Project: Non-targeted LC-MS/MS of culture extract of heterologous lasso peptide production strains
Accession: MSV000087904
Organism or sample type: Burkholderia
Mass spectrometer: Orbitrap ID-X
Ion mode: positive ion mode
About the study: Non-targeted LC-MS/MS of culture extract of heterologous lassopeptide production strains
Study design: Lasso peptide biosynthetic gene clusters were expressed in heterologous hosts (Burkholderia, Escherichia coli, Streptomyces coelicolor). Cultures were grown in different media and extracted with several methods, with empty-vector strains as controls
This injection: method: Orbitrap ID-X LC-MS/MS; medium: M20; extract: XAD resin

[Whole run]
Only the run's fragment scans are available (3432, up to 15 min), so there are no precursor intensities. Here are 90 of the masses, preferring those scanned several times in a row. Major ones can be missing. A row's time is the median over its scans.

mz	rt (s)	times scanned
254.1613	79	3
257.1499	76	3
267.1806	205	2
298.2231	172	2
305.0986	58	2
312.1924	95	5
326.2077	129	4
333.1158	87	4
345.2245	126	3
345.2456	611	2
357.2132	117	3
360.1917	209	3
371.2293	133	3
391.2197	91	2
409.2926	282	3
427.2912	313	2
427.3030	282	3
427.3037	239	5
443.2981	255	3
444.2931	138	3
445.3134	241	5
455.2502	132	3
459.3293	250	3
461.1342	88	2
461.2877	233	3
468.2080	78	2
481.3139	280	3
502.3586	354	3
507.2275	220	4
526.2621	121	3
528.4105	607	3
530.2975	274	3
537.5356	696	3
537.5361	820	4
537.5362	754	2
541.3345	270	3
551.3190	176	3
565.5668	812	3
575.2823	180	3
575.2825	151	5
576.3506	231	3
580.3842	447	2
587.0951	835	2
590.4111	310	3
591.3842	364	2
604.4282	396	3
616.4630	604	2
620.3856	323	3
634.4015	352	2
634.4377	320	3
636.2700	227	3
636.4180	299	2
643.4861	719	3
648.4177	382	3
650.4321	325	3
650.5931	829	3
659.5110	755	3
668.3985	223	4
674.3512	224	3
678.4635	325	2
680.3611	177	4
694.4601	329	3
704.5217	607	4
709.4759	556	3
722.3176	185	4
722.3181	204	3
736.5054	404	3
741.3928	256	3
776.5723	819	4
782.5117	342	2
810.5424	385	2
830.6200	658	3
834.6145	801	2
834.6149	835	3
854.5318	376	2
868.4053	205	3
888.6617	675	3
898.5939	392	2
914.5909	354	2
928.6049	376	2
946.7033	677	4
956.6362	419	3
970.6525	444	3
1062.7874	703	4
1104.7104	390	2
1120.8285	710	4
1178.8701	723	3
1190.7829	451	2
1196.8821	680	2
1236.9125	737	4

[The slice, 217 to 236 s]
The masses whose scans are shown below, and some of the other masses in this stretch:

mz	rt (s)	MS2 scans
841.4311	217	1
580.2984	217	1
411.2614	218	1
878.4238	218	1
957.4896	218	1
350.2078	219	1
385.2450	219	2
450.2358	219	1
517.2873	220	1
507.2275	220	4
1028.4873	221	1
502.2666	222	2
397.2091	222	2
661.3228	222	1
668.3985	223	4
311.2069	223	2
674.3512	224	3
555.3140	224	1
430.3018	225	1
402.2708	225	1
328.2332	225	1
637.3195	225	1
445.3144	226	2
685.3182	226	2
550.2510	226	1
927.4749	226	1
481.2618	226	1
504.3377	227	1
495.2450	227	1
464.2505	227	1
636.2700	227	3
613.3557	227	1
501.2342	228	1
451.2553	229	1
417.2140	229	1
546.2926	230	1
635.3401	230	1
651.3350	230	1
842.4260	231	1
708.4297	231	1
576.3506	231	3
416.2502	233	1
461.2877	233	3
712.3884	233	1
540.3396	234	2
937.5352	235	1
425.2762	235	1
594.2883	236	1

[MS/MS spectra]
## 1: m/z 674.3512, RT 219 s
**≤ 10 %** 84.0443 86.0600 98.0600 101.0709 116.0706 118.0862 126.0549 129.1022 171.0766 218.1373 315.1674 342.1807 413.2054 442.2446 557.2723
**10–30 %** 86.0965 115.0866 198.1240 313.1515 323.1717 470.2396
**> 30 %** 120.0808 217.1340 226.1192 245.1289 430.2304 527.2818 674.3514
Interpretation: Likely CC(C)C(NC(=O)C(CO)NC(=O)C(CCC(N)=O)NC(=O)C1CCCN1C(=O)C1CCCN1C(=O)C(N)Cc1ccccc1)C(=O)O or a close isomer (C32H47N7O9, [M+H]+). Likely class: Polypeptides.

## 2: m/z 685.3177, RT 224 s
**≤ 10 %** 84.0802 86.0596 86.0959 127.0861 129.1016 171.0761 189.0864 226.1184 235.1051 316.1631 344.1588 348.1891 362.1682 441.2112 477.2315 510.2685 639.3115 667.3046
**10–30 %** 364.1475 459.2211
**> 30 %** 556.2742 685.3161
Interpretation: C31H46N6NaO10+; most likely C31H46N6O10 as [M+Na]+. No structure assigned.

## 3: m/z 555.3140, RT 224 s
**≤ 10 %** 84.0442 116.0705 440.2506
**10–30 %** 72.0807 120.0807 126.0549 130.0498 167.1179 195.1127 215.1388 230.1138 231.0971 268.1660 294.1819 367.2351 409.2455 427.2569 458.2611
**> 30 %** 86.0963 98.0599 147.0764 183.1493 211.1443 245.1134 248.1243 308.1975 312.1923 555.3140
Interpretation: C25H43N6O8+; most likely C25H42N6O8 as [M+H]+. No structure assigned. Likely class: Polypeptides.
Chance of each structure for C25H42N6O8 [M+H]+:
CC(C)CC(NC(=O)C1CCCN1C(=O)C1CCCN1)C(=O)NC(C(=O)NC(CCC(N)=O)C(=O)O)C(C)O (in silico), p=9%
CCC(C)C(NC(=O)C1CCCN1C(=O)C1CCCN1)C(=O)NC(C(=O)NC(CCC(N)=O)C(=O)O)C(C)O (in silico), p=5%
something else, p=86%

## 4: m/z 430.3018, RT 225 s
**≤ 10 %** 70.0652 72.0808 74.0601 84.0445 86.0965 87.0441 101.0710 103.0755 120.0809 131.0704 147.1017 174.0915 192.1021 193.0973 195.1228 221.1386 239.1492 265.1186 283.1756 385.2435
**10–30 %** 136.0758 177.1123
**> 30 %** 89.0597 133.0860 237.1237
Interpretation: Tentative composition C19H44NO9+.
Chance of each structure for C19H40O9 [M+NH4]+:
CC(C)OCCOCCOCCOCCOCCOCCOCCOCCO, p=12%
CCCOCCOCCOCCOCCOCCOCCOCCOCCO, p=4%
something else, p=84%

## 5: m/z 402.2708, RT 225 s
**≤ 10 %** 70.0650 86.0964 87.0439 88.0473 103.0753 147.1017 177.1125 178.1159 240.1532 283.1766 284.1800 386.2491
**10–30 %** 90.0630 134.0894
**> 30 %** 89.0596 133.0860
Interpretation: C17H40NO9+; most likely C17H36O9 as [M+NH4]+. No structure assigned. Likely class: Organooxygen compounds.
Chance of each structure for C17H36O9 [M+NH4]+:
COCCOCCOCCOCCOCCOCCOCCOCCO, p=23%
OCCOCCOCCOCCCOCCOCCOCCOCCO (in silico), p=6%
OCCOCCOCCCOCCOCCOCCOCCOCCO (in silico), p=3%
something else, p=68%

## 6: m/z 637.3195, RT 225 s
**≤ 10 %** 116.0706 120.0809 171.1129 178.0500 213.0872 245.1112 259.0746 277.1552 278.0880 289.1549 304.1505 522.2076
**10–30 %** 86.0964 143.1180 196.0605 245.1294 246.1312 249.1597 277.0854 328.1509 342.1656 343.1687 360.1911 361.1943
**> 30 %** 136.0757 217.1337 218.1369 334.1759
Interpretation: By mass alone: 171.1129 C8H15N2O2+, 143.1180 C7H15N2O+, 136.0757 C8H10NO+, 116.0706 C5H10NO2+, 86.0964 C5H12N+. Commonly read as 136.0757 (tyrosine immonium), 86.0964 (leucine or isoleucine immonium), though other structures fit.

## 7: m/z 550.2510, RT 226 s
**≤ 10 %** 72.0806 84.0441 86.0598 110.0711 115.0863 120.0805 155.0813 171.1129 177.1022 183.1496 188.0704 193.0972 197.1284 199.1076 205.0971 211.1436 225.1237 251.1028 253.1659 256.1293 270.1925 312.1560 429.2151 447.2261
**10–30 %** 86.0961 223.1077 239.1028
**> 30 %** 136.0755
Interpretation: C25H36N5O9+; most likely C25H35N5O9 as [M+H]+. No structure assigned.
Chance of each structure for C25H35N5O9 [M+H]+:
CC(C)CC(NC(=O)C1CCC(=O)N1)C(=O)NC(CO)C(=O)NC(Cc1ccc(O)cc1)C(=O)NCC(=O)O (in silico), p=12%
CCC(C)C(NC(=O)C1CCC(=O)N1)C(=O)NC(CO)C(=O)NC(Cc1ccc(O)cc1)C(=O)NCC(=O)O (in silico), p=4%
something else, p=84%

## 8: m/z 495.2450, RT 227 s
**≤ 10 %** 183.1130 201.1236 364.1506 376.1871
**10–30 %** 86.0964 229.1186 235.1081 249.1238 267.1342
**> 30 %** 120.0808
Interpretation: C23H35N4O8+; most likely C23H34N4O8 as [M+H]+. No structure assigned.

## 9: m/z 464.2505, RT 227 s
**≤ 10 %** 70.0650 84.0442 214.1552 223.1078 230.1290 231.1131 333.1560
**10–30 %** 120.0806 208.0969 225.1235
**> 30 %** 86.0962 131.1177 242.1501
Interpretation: C22H34N5O6+; most likely C22H33N5O6 as [M+H]+. No structure assigned.
Chance of each structure for C22H33N5O6 [M+H]+:
CC(C)CC(N)C(=O)NC(CCC(N)=O)C(=O)NCC(=O)NC(Cc1ccccc1)C(=O)O (in silico), p=13%
CCC(C)C(N)C(=O)NC(CCC(N)=O)C(=O)NCC(=O)NC(Cc1ccccc1)C(=O)O (in silico), p=4%
something else, p=83%

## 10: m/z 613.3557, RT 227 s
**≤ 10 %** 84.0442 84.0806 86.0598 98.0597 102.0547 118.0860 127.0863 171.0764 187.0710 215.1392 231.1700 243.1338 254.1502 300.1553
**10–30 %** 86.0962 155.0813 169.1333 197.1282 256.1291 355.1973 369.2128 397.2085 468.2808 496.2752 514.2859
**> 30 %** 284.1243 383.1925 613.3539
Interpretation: C28H49N6O9+; most likely C28H48N6O9 as [M+H]+. No structure assigned.

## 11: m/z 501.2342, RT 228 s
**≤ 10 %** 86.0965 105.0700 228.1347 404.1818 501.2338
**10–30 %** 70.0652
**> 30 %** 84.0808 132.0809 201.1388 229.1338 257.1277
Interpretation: Tentative composition C25H33N4O7+.

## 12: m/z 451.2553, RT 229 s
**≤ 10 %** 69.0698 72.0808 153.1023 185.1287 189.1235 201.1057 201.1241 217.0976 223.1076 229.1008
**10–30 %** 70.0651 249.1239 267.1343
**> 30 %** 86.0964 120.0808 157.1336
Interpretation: C22H35N4O6+; most likely C22H34N4O6 as [M+H]+. No structure assigned.
Chance of each structure for C22H34N4O6 [M+H]+:
CCC(C)C(NC(=O)C(C)N)C(=O)NC(Cc1ccccc1)C(=O)NC(C(=O)O)C(C)O (in silico), p=10%
something else, p=90%

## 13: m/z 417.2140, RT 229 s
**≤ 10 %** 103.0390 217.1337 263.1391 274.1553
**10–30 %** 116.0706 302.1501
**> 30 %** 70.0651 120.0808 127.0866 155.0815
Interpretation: C21H29N4O5+; most likely C21H28N4O5 as [M+H]+. No structure assigned.
Chance of each structure for C21H28N4O5 [M+H]+:
NCC(=O)N1CCCC1C(=O)NC(Cc1ccccc1)C(=O)N1CCCC1C(=O)O (in silico), p=21%
something else, p=79%

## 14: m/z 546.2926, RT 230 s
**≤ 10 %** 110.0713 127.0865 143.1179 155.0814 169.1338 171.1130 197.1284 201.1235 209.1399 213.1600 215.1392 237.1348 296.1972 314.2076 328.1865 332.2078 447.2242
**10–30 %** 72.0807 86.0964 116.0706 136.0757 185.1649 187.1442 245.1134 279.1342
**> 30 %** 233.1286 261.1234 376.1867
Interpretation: C27H40N5O7+; most likely C27H39N5O7 as [M+H]+. No structure assigned.
Chance of each structure for C27H39N5O7 [M+H]+:
CC(N)C(=O)NC(C(=O)N1CCCC1C(=O)NC(Cc1ccc(O)cc1)C(=O)N1CCCC1C(=O)O)C(C)C, p=9%
CCC(C)C(NC(=O)CN)C(=O)N1CCCC1C(=O)NC(Cc1ccc(O)cc1)C(=O)N1CCCC1C(=O)O (in silico), p=3%
something else, p=88%

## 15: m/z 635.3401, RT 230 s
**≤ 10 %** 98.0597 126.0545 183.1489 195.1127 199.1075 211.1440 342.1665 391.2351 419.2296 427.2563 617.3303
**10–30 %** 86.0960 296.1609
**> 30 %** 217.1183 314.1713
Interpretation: Comes out with scan 10, and together they fit one molecule, C28H48N6O9, as [M+H]+ there and [M+Na]+ here. From this scan alone: C30H47N6O9+; most likely C30H46N6O9 as [M+H]+. No structure assigned. Likely class: Polypeptides.
Chance of each structure for C30H46N6O9 [M+H]+:
CC(C)CC(NC(=O)C1CCCN1C(=O)C1CCC(=O)N1)C(=O)N1CCCC1C(=O)N1CCCC1C(=O)NC(C(=O)O)C(C)O (in silico), p=13%
CCC(C)C(NC(=O)C1CCCN1C(=O)C1CCC(=O)N1)C(=O)N1CCCC1C(=O)N1CCCC1C(=O)NC(C(=O)O)C(C)O (in silico), p=3%
something else, p=84%

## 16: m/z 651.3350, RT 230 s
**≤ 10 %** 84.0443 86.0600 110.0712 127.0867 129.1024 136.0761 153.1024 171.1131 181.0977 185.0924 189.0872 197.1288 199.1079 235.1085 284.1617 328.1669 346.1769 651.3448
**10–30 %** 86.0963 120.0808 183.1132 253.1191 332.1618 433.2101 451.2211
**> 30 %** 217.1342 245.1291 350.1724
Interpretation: C30H47N6O10+; most likely C30H46N6O10 as [M+H]+. No structure assigned. This scan alone may not settle the call.

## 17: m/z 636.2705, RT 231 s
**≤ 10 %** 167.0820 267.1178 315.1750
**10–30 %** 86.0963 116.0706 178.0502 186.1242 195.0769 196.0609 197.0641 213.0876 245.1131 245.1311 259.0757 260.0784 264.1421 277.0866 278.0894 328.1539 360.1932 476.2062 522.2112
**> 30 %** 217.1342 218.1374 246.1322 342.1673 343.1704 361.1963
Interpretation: Tentative composition C29H42N5O9S+.

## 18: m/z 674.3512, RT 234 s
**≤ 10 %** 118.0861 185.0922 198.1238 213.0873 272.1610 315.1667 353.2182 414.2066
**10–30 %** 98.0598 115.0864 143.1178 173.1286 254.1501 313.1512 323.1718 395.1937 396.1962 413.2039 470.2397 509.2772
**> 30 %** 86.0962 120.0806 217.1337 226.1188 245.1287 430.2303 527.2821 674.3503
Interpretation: Likely CC(C)C(NC(=O)C(CO)NC(=O)C(CCC(N)=O)NC(=O)C1CCCN1C(=O)C1CCCN1C(=O)C(N)Cc1ccccc1)C(=O)O or a close isomer (C32H47N7O9, [M+H]+). Likely class: Polypeptides.

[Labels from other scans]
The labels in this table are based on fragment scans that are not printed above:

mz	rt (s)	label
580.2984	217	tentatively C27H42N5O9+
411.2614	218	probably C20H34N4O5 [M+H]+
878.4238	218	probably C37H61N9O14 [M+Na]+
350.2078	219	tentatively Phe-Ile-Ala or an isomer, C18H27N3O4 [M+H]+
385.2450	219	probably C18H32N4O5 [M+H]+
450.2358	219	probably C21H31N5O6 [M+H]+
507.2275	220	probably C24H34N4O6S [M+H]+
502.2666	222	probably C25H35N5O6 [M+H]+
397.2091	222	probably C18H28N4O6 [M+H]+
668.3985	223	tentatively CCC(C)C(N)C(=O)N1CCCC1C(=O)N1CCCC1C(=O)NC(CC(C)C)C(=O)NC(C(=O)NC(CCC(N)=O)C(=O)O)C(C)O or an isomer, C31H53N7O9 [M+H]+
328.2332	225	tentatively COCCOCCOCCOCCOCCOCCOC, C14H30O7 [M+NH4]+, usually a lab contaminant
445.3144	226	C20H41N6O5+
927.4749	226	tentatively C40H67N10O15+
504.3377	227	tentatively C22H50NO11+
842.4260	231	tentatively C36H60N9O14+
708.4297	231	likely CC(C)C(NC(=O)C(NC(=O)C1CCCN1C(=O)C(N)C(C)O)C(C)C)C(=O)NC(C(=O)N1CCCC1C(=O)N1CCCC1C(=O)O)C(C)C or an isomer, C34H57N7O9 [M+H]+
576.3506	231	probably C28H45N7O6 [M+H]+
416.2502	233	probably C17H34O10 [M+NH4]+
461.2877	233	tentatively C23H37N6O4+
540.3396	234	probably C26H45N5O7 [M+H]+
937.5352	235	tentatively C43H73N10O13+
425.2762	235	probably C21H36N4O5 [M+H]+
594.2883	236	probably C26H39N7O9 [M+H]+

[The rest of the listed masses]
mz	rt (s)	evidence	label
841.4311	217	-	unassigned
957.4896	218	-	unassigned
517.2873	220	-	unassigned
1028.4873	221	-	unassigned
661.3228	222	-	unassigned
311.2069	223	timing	probably [M+H]+ of the molecule that gives 328.2332 (tentatively COCCOCCOCCOCCOCCOCCOC), usually a lab contaminant
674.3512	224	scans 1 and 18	likely CC(C)C(NC(=O)C(CO)NC(=O)C(CCC(N)=O)NC(=O)C1CCCN1C(=O)C1CCCN1C(=O)C(N)Cc1ccccc1)C(=O)O or an isomer, C32H47N7O9 [M+H]+
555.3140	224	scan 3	probably C25H42N6O8 [M+H]+
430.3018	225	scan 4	tentatively C19H44NO9+, in a PEG-type series, so probably a contaminant
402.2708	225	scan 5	probably C17H36O9 [M+NH4]+
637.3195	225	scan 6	unassigned
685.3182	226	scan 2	probably C31H46N6O10 [M+Na]+
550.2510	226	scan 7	probably C25H35N5O9 [M+H]+
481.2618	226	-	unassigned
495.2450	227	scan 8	probably C23H34N4O8 [M+H]+
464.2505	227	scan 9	probably C22H33N5O6 [M+H]+
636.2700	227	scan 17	tentatively C29H42N5O9S+
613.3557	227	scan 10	probably C28H48N6O9 [M+H]+
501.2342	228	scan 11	tentatively C25H33N4O7+
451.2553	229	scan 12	probably C22H34N4O6 [M+H]+
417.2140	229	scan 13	probably C21H28N4O5 [M+H]+
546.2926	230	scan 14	probably C27H39N5O7 [M+H]+
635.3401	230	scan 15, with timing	probably C30H46N6O9 [M+H]+, though it may just be [M+Na]+ of the molecule that gives 613.3557 (C28H48N6O9)
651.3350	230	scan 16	probably C30H46N6O10 [M+H]+
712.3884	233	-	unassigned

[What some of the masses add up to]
- At 225 s, 2 masses probably come from one molecule, tentatively COCCOCCOCCOCCOCCOCCOC (C14H30O7), usually a lab contaminant: 328.2332 [M+NH4]+ and 311.2069 [M+H]+.